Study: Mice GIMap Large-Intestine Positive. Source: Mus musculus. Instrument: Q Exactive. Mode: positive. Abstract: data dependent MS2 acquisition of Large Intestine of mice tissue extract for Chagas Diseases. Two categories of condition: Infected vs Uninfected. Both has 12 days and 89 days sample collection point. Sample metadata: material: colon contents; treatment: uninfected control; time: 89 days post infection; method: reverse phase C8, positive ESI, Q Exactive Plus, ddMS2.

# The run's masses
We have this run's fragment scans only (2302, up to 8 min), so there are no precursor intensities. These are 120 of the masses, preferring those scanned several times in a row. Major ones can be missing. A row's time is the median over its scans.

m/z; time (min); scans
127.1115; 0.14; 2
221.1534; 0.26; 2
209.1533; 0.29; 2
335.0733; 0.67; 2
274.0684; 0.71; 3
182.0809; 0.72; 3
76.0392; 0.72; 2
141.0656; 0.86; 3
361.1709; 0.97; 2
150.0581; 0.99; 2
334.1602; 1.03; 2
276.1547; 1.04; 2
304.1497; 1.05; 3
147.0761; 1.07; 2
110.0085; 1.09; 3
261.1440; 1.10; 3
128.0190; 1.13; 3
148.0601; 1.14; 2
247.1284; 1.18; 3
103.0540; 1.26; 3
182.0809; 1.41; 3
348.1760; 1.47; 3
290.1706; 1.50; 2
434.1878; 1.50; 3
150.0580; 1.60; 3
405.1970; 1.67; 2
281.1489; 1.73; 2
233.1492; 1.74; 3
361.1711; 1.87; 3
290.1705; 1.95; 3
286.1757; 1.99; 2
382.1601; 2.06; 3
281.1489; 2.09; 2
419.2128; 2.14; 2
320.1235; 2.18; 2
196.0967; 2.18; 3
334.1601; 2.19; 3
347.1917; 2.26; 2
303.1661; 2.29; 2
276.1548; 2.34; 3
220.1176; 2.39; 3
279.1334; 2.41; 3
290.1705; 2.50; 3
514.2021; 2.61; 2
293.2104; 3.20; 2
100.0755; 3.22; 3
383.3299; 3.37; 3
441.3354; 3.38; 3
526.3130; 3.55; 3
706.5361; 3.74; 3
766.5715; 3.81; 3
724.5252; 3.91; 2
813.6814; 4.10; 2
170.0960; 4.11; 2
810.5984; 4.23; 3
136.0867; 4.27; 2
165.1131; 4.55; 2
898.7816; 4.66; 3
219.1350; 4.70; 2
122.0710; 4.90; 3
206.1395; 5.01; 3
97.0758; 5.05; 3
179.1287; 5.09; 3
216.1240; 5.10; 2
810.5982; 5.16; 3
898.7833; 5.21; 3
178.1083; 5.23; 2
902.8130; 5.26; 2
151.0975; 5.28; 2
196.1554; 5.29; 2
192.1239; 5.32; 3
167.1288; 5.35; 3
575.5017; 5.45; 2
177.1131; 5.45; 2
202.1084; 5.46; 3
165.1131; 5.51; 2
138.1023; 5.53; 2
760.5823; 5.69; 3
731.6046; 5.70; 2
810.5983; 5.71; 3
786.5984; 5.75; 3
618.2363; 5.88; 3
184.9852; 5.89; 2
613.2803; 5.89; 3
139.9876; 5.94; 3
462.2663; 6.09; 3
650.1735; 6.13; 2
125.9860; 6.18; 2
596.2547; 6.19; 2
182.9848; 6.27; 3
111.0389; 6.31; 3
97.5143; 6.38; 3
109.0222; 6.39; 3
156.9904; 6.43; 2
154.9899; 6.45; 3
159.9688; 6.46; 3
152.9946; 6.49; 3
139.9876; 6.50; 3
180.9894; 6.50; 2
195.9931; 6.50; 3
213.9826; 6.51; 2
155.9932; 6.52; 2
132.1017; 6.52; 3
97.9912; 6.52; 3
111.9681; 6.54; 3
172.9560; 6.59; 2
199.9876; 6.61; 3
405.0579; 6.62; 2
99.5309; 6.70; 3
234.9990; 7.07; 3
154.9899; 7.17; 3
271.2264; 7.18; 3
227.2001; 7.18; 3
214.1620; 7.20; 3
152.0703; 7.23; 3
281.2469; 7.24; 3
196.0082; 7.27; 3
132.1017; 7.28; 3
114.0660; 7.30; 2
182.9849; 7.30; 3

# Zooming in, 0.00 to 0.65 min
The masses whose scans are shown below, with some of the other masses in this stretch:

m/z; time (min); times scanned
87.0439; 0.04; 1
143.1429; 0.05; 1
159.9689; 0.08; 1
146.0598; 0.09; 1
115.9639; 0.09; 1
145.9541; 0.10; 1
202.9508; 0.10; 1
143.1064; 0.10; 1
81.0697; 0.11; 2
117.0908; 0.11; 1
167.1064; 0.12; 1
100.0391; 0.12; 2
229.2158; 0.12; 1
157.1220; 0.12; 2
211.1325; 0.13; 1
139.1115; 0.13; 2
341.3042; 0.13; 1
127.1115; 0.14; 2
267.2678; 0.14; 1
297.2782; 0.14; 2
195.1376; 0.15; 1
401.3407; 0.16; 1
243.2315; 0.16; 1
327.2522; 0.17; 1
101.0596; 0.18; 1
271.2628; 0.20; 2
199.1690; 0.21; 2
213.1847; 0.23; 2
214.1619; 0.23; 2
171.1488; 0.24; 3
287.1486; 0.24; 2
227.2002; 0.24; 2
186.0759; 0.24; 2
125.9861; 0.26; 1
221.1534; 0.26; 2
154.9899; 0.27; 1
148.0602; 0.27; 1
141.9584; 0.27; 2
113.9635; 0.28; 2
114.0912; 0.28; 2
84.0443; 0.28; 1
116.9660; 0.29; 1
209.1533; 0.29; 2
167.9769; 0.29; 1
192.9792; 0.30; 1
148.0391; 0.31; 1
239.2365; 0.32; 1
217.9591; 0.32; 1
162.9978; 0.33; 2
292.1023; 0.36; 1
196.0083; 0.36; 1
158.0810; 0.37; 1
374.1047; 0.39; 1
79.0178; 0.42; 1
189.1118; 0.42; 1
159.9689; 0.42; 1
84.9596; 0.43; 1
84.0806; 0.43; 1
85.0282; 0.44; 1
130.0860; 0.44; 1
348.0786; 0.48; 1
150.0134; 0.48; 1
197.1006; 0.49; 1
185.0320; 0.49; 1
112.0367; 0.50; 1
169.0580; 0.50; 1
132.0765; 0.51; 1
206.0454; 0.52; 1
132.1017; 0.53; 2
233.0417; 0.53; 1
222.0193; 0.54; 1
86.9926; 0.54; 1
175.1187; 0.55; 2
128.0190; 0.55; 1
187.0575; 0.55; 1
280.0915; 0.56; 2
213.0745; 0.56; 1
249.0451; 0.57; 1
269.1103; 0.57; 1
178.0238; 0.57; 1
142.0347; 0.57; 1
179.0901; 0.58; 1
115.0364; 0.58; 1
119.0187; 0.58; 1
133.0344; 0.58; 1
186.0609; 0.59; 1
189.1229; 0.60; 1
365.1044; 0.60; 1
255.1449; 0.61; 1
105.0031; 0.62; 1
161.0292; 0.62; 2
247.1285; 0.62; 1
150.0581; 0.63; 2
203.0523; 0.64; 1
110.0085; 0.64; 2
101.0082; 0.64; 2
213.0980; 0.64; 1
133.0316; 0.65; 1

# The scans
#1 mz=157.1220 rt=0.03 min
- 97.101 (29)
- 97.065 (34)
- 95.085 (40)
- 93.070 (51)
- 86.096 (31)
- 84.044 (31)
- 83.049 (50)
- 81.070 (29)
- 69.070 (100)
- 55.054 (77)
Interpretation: Neutral losses: C2H4O2 to 97.101. By mass alone: 97.101 C7H13+, 97.065 C6H9O+, 95.085 C7H11+, 86.096 C5H12N+, 84.044 C4H6NO+, 83.049 C5H7O+, 81.070 C6H9+, 69.070 C5H9+, 55.054 C4H7+.

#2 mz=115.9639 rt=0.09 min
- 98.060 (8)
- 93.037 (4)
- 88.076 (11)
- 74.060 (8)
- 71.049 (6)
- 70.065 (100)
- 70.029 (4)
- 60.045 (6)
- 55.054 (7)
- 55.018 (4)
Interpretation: No confident match or formula.

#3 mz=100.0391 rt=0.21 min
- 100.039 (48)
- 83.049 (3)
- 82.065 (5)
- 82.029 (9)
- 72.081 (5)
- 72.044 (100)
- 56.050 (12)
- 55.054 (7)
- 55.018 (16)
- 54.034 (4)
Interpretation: [M+H]+ of C4H5NO2; best candidate, uncertain: Succinimide, O=C1CCC(=O)N1.
Candidates for C4H5NO2 [M+H]+, with the chance of each: Succinimide, O=C1CCC(=O)N1 (56%); 5-iminooxolan-2-one, N=C1CCC(=O)O1 (12%); none of these (32%)
Assigned peaks: m/z 55.018 C3H3O+ loss of CH3NO; m/z 56.050 C3H6N+ loss of CO2; m/z 72.044 C3H6NO+ loss of CO; m/z 82.029 C4H4NO+ loss of H2O; m/z 100.039 C4H6NO2+ (precursor)

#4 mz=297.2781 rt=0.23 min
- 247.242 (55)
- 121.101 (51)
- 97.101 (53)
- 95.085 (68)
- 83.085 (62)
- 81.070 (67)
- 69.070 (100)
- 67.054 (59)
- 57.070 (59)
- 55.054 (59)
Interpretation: A weak lead: FA 18:1 methyl ester, C19H36O2, [M+H]+.
Assigned peaks: m/z 55.054 C4H7+; m/z 57.070 C4H9+; m/z 67.054 C5H7+; m/z 69.070 C5H9+; m/z 81.070 C6H9+; m/z 83.085 C6H11+; m/z 95.085 C7H11+; m/z 97.101 C7H13+; m/z 121.101 C9H13+; m/z 247.242 C18H31+

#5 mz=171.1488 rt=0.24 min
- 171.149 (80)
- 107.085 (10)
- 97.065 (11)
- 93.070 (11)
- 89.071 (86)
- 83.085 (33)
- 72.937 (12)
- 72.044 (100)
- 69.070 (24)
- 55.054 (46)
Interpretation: [M+H]+ of C9H18N2O; best candidate, uncertain: 3-Cyclohexyl-1,1-dimethylurea, CN(C)C(=O)NC1CCCCC1. A better scan would help confirm this.
Candidates for C9H18N2O [M+H]+, with the chance of each: 3-Cyclohexyl-1,1-dimethylurea, CN(C)C(=O)NC1CCCCC1 (52%); N,N,4,4,6-pentamethyl-5,6-dihydro-1,3-oxazin-2-amine, CC1CC(C)(C)N=C(N(C)C)O1 (3%); none of these (45%)
Assigned peaks: m/z 55.054 C4H7+; m/z 69.070 C5H9+; m/z 72.044 C3H6NO+ loss of C6H13N; m/z 83.085 C6H11+ loss of C3H8N2O; m/z 89.071 C3H9N2O+ loss of C6H10; m/z 93.070 C7H9+; m/z 97.065 C6H9O+ loss of C3H10N2; m/z 107.085 C8H11+; m/z 171.149 C9H19N2O+ (precursor)

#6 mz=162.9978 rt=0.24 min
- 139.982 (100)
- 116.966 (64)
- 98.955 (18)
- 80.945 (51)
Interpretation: Likely inorganic or metal-containing ion.

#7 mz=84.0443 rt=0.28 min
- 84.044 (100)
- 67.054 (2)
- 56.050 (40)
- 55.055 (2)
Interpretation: Ion C4H6NO+, likely [M+H]+ of C4H5NO; structure open.
Assigned peaks: m/z 56.050 C3H6N+ loss of CO; m/z 84.044 C4H6NO+ (precursor)

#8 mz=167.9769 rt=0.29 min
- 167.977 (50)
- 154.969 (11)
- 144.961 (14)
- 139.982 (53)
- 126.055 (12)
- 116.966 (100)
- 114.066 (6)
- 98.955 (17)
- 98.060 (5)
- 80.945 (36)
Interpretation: Neutral losses: CO to 139.982.

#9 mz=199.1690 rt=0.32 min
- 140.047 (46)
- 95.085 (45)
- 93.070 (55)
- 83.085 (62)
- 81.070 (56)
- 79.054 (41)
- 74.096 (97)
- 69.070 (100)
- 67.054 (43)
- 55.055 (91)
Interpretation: By mass alone: 95.085 C7H11+, 83.085 C6H11+, 81.070 C6H9+, 69.070 C5H9+, 67.054 C5H7+, 55.055 C4H7+.

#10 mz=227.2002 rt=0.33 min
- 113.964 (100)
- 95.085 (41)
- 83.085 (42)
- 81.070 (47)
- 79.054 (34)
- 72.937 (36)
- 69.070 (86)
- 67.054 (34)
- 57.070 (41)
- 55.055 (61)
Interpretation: Ion C14H27O2+, likely [M+H]+ of C14H26O2; structure open.
Assigned peaks: m/z 55.055 C4H7+; m/z 57.070 C4H9+; m/z 67.054 C5H7+; m/z 69.070 C5H9+; m/z 79.054 C6H7+; m/z 81.070 C6H9+; m/z 83.085 C6H11+; m/z 95.085 C7H11+

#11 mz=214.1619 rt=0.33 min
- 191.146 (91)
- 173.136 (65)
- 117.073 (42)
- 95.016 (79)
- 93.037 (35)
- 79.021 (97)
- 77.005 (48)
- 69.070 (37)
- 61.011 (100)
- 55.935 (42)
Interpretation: Tentative composition C12H24NS+. This spectrum alone may not be enough to confirm it. Much of the strong signal is not assigned to this ion.

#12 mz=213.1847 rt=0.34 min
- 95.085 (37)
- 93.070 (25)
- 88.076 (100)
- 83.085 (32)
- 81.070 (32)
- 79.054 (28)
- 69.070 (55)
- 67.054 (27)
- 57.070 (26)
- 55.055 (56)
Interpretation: By mass alone: 95.085 C7H11+, 83.085 C6H11+, 81.070 C6H9+, 69.070 C5H9+, 67.054 C5H7+, 57.070 C4H9+, 55.055 C4H7+.

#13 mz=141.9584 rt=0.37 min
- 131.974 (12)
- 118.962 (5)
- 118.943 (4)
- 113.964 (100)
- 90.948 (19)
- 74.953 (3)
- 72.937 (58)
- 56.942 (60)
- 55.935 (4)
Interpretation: Likely inorganic or metal-containing ion.

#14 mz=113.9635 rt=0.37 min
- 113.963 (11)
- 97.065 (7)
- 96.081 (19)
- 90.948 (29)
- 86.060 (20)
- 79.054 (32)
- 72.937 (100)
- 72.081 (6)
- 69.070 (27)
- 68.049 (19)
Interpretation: Probably not a sample metabolite as such: iron adduct ion, FeC2H4NO+.

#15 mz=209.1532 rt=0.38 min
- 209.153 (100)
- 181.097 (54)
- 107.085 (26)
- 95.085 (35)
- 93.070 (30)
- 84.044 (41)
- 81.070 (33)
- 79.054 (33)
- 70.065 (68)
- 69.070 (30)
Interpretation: By mass alone: 107.085 C8H11+, 95.085 C7H11+, 93.070 C7H9+, 81.070 C6H9+, 79.054 C6H7+, 69.070 C5H9+.

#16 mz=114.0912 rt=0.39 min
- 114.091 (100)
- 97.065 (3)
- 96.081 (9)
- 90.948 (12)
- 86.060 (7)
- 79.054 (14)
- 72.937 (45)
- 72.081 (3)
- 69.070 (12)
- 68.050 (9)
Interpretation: Ion C6H12NO+, likely [M+H]+ of C6H11NO; structure open.

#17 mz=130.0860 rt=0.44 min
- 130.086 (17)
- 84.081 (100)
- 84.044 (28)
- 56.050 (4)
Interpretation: [M+H]+ of C6H11NO2; best candidate, uncertain: Pipecolic acid, O=C(O)C1CCCCN1. Likely class: Carboxylic acids and derivatives.
Candidates for C6H11NO2 [M+H]+, with the chance of each: Pipecolic acid, O=C(O)C1CCCCN1 (70%); none of these (30%)
Assigned peaks: m/z 84.044 C4H6NO+ loss of C2H6O; m/z 84.081 C5H10N+ loss of CH2O2; m/z 130.086 C6H12NO2+ (precursor)

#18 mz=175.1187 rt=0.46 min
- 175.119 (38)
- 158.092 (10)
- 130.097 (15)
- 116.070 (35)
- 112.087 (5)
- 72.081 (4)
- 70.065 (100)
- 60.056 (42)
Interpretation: [M+H]+, C6H14N4O2, N=C(N)NCCCC(N)C(=O)O, Arginine [level 2]. Compound class: Organic acids and derivatives / Carboxylic acids and derivatives.
Assigned peaks: m/z 70.065 C4H8N+; m/z 72.081 C4H10N+; m/z 112.087 C5H10N3+ loss of CH5NO2; m/z 116.070 C5H10NO2+ (piece *CCCC(N)C(=O)O); m/z 130.097 C5H12N3O+ loss of CH3NO; m/z 158.092 C6H12N3O2+ loss of NH3; m/z 175.119 C6H15N4O2+ (precursor)

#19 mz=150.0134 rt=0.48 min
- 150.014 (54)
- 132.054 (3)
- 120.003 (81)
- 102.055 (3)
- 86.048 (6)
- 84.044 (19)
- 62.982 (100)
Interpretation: Neutral losses: CH2O to 120.003.

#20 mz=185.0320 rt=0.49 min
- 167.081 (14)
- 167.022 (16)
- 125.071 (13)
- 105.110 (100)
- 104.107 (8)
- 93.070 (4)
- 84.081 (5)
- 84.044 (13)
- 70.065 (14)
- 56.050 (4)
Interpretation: Ion formula C5H10KN2O3+; adduct and structure open. This ion alone may not settle the call.

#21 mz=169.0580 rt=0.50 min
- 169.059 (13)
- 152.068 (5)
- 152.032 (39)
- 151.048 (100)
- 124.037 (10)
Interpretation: C5H10N2O3, seen as [M+Na]+; assigned to Glutamine, NC(=O)CCC(N)C(=O)O. Likely class: Carboxylic acids and derivatives.
Candidates for C5H10N2O3 [M+Na]+, with the chance of each: Glutamine, NC(=O)CCC(N)C(=O)O (94%); none of these (6%)
Assigned peaks: m/z 124.037 C4H7NNaO2+ loss of CH3NO; m/z 151.048 C5H8N2NaO2+ loss of H2O; m/z 152.032 C5H7NNaO3+ loss of NH3; m/z 169.059 C5H10N2NaO3+ (precursor)

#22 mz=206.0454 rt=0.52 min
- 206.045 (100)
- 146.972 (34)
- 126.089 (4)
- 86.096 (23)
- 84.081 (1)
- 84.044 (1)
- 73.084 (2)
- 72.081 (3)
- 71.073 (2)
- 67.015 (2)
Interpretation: Likely choline sulfate, C[N+](C)(C)CCOS(=O)(=O)[O-] (C5H13NO4S, [M+Na]+). Likely class: Organic sulfuric acids and derivatives.
Candidates for C5H13NO4S [M+Na]+, with the chance of each: choline sulfate, C[N+](C)(C)CCOS(=O)(=O)[O-] (79%); none of these (21%)
Assigned peaks: m/z 67.015 C2H4NaO+; m/z 72.081 C4H10N+; m/z 86.096 C5H12N+; m/z 126.089 C5H13NNaO+ (piece *OCC[N+](C)(C)C); m/z 146.972 C2H4NaO4S+ loss of C3H9N; m/z 206.045 C5H13NNaO4S+ (precursor)

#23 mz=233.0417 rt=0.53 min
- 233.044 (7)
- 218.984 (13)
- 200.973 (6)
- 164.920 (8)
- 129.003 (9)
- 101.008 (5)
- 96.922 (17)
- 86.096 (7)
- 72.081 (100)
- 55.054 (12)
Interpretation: Tentative composition C7H14KO6+. This ion alone may not settle the call. Much of the strong signal is not assigned to this ion.

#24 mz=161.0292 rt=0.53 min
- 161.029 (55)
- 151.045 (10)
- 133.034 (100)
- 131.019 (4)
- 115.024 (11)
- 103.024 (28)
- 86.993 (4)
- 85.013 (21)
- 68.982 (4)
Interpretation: Probably not a sample metabolite as such: magnesium adduct ion, MgC4H9O5+.

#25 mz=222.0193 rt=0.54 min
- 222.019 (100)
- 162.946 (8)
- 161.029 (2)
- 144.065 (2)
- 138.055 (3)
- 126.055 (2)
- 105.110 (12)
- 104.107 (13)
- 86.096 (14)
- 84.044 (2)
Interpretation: Comes out with scan 22, and the two masses fit one molecule, C5H13NO4S, as [M+Na]+ there and [M+K]+ here. The ion is then C5H13KNO4S+.

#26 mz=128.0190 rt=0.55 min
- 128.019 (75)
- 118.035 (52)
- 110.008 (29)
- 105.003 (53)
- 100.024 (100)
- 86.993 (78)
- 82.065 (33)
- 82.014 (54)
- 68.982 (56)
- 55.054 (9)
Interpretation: Probably not a sample metabolite as such: magnesium adduct ion, MgC3H6NO3+.

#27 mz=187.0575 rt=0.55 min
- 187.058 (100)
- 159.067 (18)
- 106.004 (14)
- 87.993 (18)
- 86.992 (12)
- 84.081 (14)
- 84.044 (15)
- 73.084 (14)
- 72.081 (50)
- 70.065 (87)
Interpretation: By mass alone: 84.044 C4H6NO+.

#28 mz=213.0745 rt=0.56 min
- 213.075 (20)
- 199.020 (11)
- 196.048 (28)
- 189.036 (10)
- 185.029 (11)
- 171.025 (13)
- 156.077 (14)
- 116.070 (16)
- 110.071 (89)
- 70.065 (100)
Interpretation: Appears at about the same time as scan 18, and the two masses fit one molecule, C6H14N4O2, as [M+H]+ there and [M+K]+ here. [M+K]+ of C6H14N4O2; best candidate, uncertain: Arginine, NC(N)=NCCCC(N)C(=O)O. Likely class: Carboxylic acids and derivatives. This ion alone may not settle the call.
Assigned peaks: m/z 70.065 C4H8N+; m/z 110.071 C5H8N3+; m/z 116.070 C5H10NO2+ loss of CH4KN3; m/z 156.077 C6H10N3O2+; m/z 196.048 C6H11KN3O2+ loss of NH3; m/z 213.075 C6H14KN4O2+ (precursor)

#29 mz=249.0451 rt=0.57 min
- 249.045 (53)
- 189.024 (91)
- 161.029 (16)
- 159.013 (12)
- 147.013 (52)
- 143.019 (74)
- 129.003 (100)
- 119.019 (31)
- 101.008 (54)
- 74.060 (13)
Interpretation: Neutral losses: C2H4O2 to 189.024.

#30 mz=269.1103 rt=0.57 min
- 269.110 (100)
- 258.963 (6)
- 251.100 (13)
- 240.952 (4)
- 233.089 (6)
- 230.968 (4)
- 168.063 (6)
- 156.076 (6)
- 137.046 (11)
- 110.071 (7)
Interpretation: Ion formula C10H18N2NaO5+; adduct and structure open. This ion alone may not settle the call.

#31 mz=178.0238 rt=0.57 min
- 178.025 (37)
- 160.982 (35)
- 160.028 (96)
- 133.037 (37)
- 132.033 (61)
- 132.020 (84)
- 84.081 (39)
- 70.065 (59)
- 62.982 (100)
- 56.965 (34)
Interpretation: Unknown.

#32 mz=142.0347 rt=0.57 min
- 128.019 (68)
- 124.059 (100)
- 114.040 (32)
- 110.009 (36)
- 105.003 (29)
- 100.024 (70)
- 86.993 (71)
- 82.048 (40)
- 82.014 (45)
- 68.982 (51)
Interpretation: Neutral losses: CO to 114.040, CH4O to 110.009, C2H2O to 100.024, C2H4O2 to 82.014.

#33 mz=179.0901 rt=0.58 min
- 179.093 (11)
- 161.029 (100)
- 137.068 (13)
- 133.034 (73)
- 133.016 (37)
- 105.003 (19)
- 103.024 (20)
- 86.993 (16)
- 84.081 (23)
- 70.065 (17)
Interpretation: Tentative composition C6H12N4NaO+. This ion alone may not settle the call. Much of the strong signal is not assigned to this ion.

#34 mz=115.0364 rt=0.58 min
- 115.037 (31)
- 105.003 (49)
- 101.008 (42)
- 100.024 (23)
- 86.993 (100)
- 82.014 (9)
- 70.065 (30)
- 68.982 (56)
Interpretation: Probably not a sample metabolite as such: magnesium adduct ion, MgC5H8Na+.

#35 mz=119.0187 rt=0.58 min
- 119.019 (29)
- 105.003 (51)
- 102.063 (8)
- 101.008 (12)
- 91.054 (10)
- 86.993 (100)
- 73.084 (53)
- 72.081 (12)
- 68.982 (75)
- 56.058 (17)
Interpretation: Probably not a sample metabolite as such: magnesium adduct ion, MgC2H7O4+.

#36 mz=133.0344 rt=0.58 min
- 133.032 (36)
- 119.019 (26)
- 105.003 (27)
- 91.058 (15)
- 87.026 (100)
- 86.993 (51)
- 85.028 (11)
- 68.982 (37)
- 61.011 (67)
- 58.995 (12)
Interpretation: Ion C5H9O2S+, likely [M+H]+ of C5H8O2S; structure open.
Assigned peaks: m/z 58.995 C2H3S+ loss of C3H6O2; m/z 61.011 C2H5S+ loss of C3H4O2; m/z 85.028 C4H5O2+ loss of CH4S; m/z 87.026 C4H7S+ loss of CH2O2; m/z 133.032 C5H9O2S+ (precursor)

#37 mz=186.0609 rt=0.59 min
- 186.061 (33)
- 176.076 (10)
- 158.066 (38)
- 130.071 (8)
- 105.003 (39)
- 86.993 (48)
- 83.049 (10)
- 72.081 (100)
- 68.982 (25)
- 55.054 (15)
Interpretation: Neutral losses: CO to 158.066.

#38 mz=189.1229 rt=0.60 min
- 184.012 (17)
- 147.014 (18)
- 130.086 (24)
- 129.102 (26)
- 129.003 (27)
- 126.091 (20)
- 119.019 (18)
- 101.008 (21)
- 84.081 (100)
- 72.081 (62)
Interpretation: Ion C8H17N2O3+, likely [M+H]+ of C8H16N2O3; structure open.
Assigned peaks: m/z 72.081 C4H10N+; m/z 84.081 C5H10N+; m/z 126.091 C7H12NO+ loss of CH5NO2; m/z 129.102 C6H13N2O+ loss of C2H4O2; m/z 130.086 C6H12NO2+ loss of C2H5NO

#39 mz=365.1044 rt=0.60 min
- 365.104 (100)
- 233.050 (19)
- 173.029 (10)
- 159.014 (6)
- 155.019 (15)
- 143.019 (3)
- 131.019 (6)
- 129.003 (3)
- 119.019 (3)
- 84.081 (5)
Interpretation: By mass alone: 84.081 C5H10N+.

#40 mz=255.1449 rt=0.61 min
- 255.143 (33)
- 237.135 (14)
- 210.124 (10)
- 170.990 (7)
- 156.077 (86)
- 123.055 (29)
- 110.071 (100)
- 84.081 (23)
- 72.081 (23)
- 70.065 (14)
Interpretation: [M+H]+ of C11H18N4O3; probably valylhistidine, CC(C)C(N)C(=O)NC(Cc1cnc[nH]1)C(=O)O or a near isomer. Likely class: Carboxylic acids and derivatives.
Assigned peaks: m/z 70.065 C4H8N+; m/z 72.081 C4H10N+; m/z 84.081 C5H10N+; m/z 110.071 C5H8N3+; m/z 123.055 C6H7N2O+; m/z 156.077 C6H10N3O2+ loss of C5H9NO; m/z 210.124 C10H16N3O2+ loss of CH3NO; m/z 237.135 C11H17N4O2+ loss of H2O; m/z 255.143 C11H19N4O3+ (precursor)

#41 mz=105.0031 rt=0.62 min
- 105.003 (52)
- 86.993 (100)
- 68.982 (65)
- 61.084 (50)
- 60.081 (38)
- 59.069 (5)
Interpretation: Neutral losses: H2O to 86.993, 2 H2O to 68.982.

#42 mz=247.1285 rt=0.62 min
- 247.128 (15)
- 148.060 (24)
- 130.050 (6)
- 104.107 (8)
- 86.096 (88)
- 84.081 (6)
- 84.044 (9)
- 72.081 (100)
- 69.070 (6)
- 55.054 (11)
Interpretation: [M+H]+ of C10H18N2O5; probably Val-Glu, CC(C)C(N)C(=O)NC(CCC(=O)O)C(=O)O or a near isomer. Likely class: Carboxylic acids and derivatives.
Assigned peaks: m/z 55.054 C4H7+; m/z 69.070 C5H9+; m/z 72.081 C4H10N+; m/z 84.044 C4H6NO+; m/z 84.081 C5H10N+; m/z 86.096 C5H12N+; m/z 104.107 C5H14NO+; m/z 130.050 C5H8NO3+; m/z 148.060 C5H10NO4+ loss of C5H9NO; m/z 247.128 C10H19N2O5+ (precursor)

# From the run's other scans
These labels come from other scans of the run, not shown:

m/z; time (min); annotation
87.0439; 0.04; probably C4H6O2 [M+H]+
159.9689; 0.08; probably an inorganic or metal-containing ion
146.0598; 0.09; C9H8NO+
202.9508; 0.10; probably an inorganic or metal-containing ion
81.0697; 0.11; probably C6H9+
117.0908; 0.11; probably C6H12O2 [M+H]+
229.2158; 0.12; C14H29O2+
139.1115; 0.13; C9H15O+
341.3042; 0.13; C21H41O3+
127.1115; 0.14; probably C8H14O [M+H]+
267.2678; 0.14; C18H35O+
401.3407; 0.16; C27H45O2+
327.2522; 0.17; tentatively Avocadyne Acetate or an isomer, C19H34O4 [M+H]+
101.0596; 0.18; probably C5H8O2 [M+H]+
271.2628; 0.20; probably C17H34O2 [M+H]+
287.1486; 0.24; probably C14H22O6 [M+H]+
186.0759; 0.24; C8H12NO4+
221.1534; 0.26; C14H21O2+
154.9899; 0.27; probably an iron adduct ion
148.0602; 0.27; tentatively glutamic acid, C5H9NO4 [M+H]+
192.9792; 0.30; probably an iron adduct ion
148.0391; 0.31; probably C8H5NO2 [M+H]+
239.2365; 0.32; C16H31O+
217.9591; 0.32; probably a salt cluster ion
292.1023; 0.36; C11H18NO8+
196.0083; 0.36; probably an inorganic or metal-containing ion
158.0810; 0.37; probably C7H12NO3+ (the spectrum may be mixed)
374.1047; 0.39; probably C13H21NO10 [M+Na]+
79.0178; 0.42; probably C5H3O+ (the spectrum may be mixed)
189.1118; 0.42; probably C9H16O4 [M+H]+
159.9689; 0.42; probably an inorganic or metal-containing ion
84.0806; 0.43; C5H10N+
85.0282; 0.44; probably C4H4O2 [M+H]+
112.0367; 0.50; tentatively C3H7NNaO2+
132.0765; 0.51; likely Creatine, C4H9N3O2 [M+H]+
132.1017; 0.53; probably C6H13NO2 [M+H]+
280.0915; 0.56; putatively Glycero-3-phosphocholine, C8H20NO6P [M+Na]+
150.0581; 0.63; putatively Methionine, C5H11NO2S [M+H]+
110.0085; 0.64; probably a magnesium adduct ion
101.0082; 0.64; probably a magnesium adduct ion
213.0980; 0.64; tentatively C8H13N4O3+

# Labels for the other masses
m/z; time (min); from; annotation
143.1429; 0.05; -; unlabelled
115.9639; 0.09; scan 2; unlabelled
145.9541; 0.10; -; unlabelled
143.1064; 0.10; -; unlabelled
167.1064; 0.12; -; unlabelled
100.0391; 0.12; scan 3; tentatively Succinimide, C4H5NO2 [M+H]+
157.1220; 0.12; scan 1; unlabelled
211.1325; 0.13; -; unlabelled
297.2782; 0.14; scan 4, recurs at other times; tentatively FA 18:1 methyl ester, C19H36O2 [M+H]+ (perhaps background, or a peak's tail)
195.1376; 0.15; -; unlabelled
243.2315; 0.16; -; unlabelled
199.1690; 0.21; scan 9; unlabelled
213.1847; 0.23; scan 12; unlabelled
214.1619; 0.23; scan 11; tentatively C12H24NS+ (the spectrum may be mixed)
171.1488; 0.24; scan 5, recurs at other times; tentatively 3-Cyclohexyl-1,1-dimethylurea, C9H18N2O [M+H]+ (perhaps background, or a peak's tail)
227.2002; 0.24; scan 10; probably C14H26O2 [M+H]+
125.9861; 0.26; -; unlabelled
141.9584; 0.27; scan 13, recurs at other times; probably an inorganic or metal-containing ion (perhaps background, or a peak's tail)
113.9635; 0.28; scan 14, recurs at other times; probably an iron adduct ion (perhaps background, or a peak's tail)
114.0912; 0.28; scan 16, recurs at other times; probably C6H11NO [M+H]+ (perhaps background, or a peak's tail)
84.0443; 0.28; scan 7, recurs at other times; probably C4H5NO [M+H]+ (perhaps background, or a peak's tail)
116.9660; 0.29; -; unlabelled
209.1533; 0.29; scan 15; unlabelled
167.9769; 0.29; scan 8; unlabelled
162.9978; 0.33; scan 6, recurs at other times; probably an inorganic or metal-containing ion (perhaps background, or a peak's tail)
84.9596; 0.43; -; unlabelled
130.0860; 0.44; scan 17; tentatively Pipecolic acid, C6H11NO2 [M+H]+
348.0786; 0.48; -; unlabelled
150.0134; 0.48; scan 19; unlabelled
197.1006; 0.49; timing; probably [M+Na]+ of the molecule that gives 175.1187 (putatively Arginine)
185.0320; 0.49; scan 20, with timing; probably [M+K]+ of the molecule that gives 169.0580 (Glutamine)
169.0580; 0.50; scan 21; Glutamine, C5H10N2O3 [M+Na]+
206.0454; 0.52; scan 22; likely choline sulfate, C5H13NO4S [M+Na]+
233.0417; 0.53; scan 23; tentatively C7H14KO6+ (the spectrum may be mixed)
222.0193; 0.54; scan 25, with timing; probably [M+K]+ of the molecule that gives 206.0454 (likely choline sulfate)
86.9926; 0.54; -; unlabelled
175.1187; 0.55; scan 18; putatively Arginine, C6H14N4O2 [M+H]+
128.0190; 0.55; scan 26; probably a magnesium adduct ion
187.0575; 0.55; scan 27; unlabelled
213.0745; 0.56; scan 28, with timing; probably [M+K]+ of the molecule that gives 175.1187 (putatively Arginine)
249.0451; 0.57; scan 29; unlabelled
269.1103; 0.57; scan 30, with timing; probably [M+Na]+ of the molecule that gives 247.1285 (likely Val-Glu or an isomer)
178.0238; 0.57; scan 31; unlabelled
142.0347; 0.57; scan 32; unlabelled
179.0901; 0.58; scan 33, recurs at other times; tentatively C6H12N4NaO+ (the spectrum may be mixed) (perhaps background, or a peak's tail)
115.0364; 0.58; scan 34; probably a magnesium adduct ion
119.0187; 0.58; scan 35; probably a magnesium adduct ion
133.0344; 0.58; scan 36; probably C5H8O2S [M+H]+
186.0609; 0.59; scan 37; unlabelled
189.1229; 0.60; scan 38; probably C8H16N2O3 [M+H]+
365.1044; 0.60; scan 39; unlabelled
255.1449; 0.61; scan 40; likely valylhistidine or an isomer, C11H18N4O3 [M+H]+
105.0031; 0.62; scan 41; unlabelled
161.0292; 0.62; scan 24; probably a magnesium adduct ion
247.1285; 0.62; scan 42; likely Val-Glu or an isomer, C10H18N2O5 [M+H]+
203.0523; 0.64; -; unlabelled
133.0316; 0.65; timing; probably [M+H-NH3]+ of the molecule that gives 150.0581 (putatively Methionine)

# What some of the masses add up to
- At 0.50 min, 2 masses probably come from one molecule, Glutamine (C5H10N2O3): 169.0580 [M+Na]+ and 185.0320 [M+K]+.
- At 0.52 min, 2 masses probably come from one molecule, likely choline sulfate (C5H13NO4S): 206.0454 [M+Na]+ and 222.0193 [M+K]+.
- At 0.55 min, 3 masses probably come from one molecule, putatively Arginine (C6H14N4O2): 175.1187 [M+H]+, 197.1006 [M+Na]+ and 213.0745 [M+K]+.
- At 0.62 min, 2 masses probably come from one molecule, likely Val-Glu or an isomer (C10H18N2O5): 247.1285 [M+H]+ and 269.1103 [M+Na]+.
- At 0.63 min, 2 masses probably come from one molecule, putatively Methionine (C5H11NO2S): 150.0581 [M+H]+ and 133.0316 [M+H-NH3]+.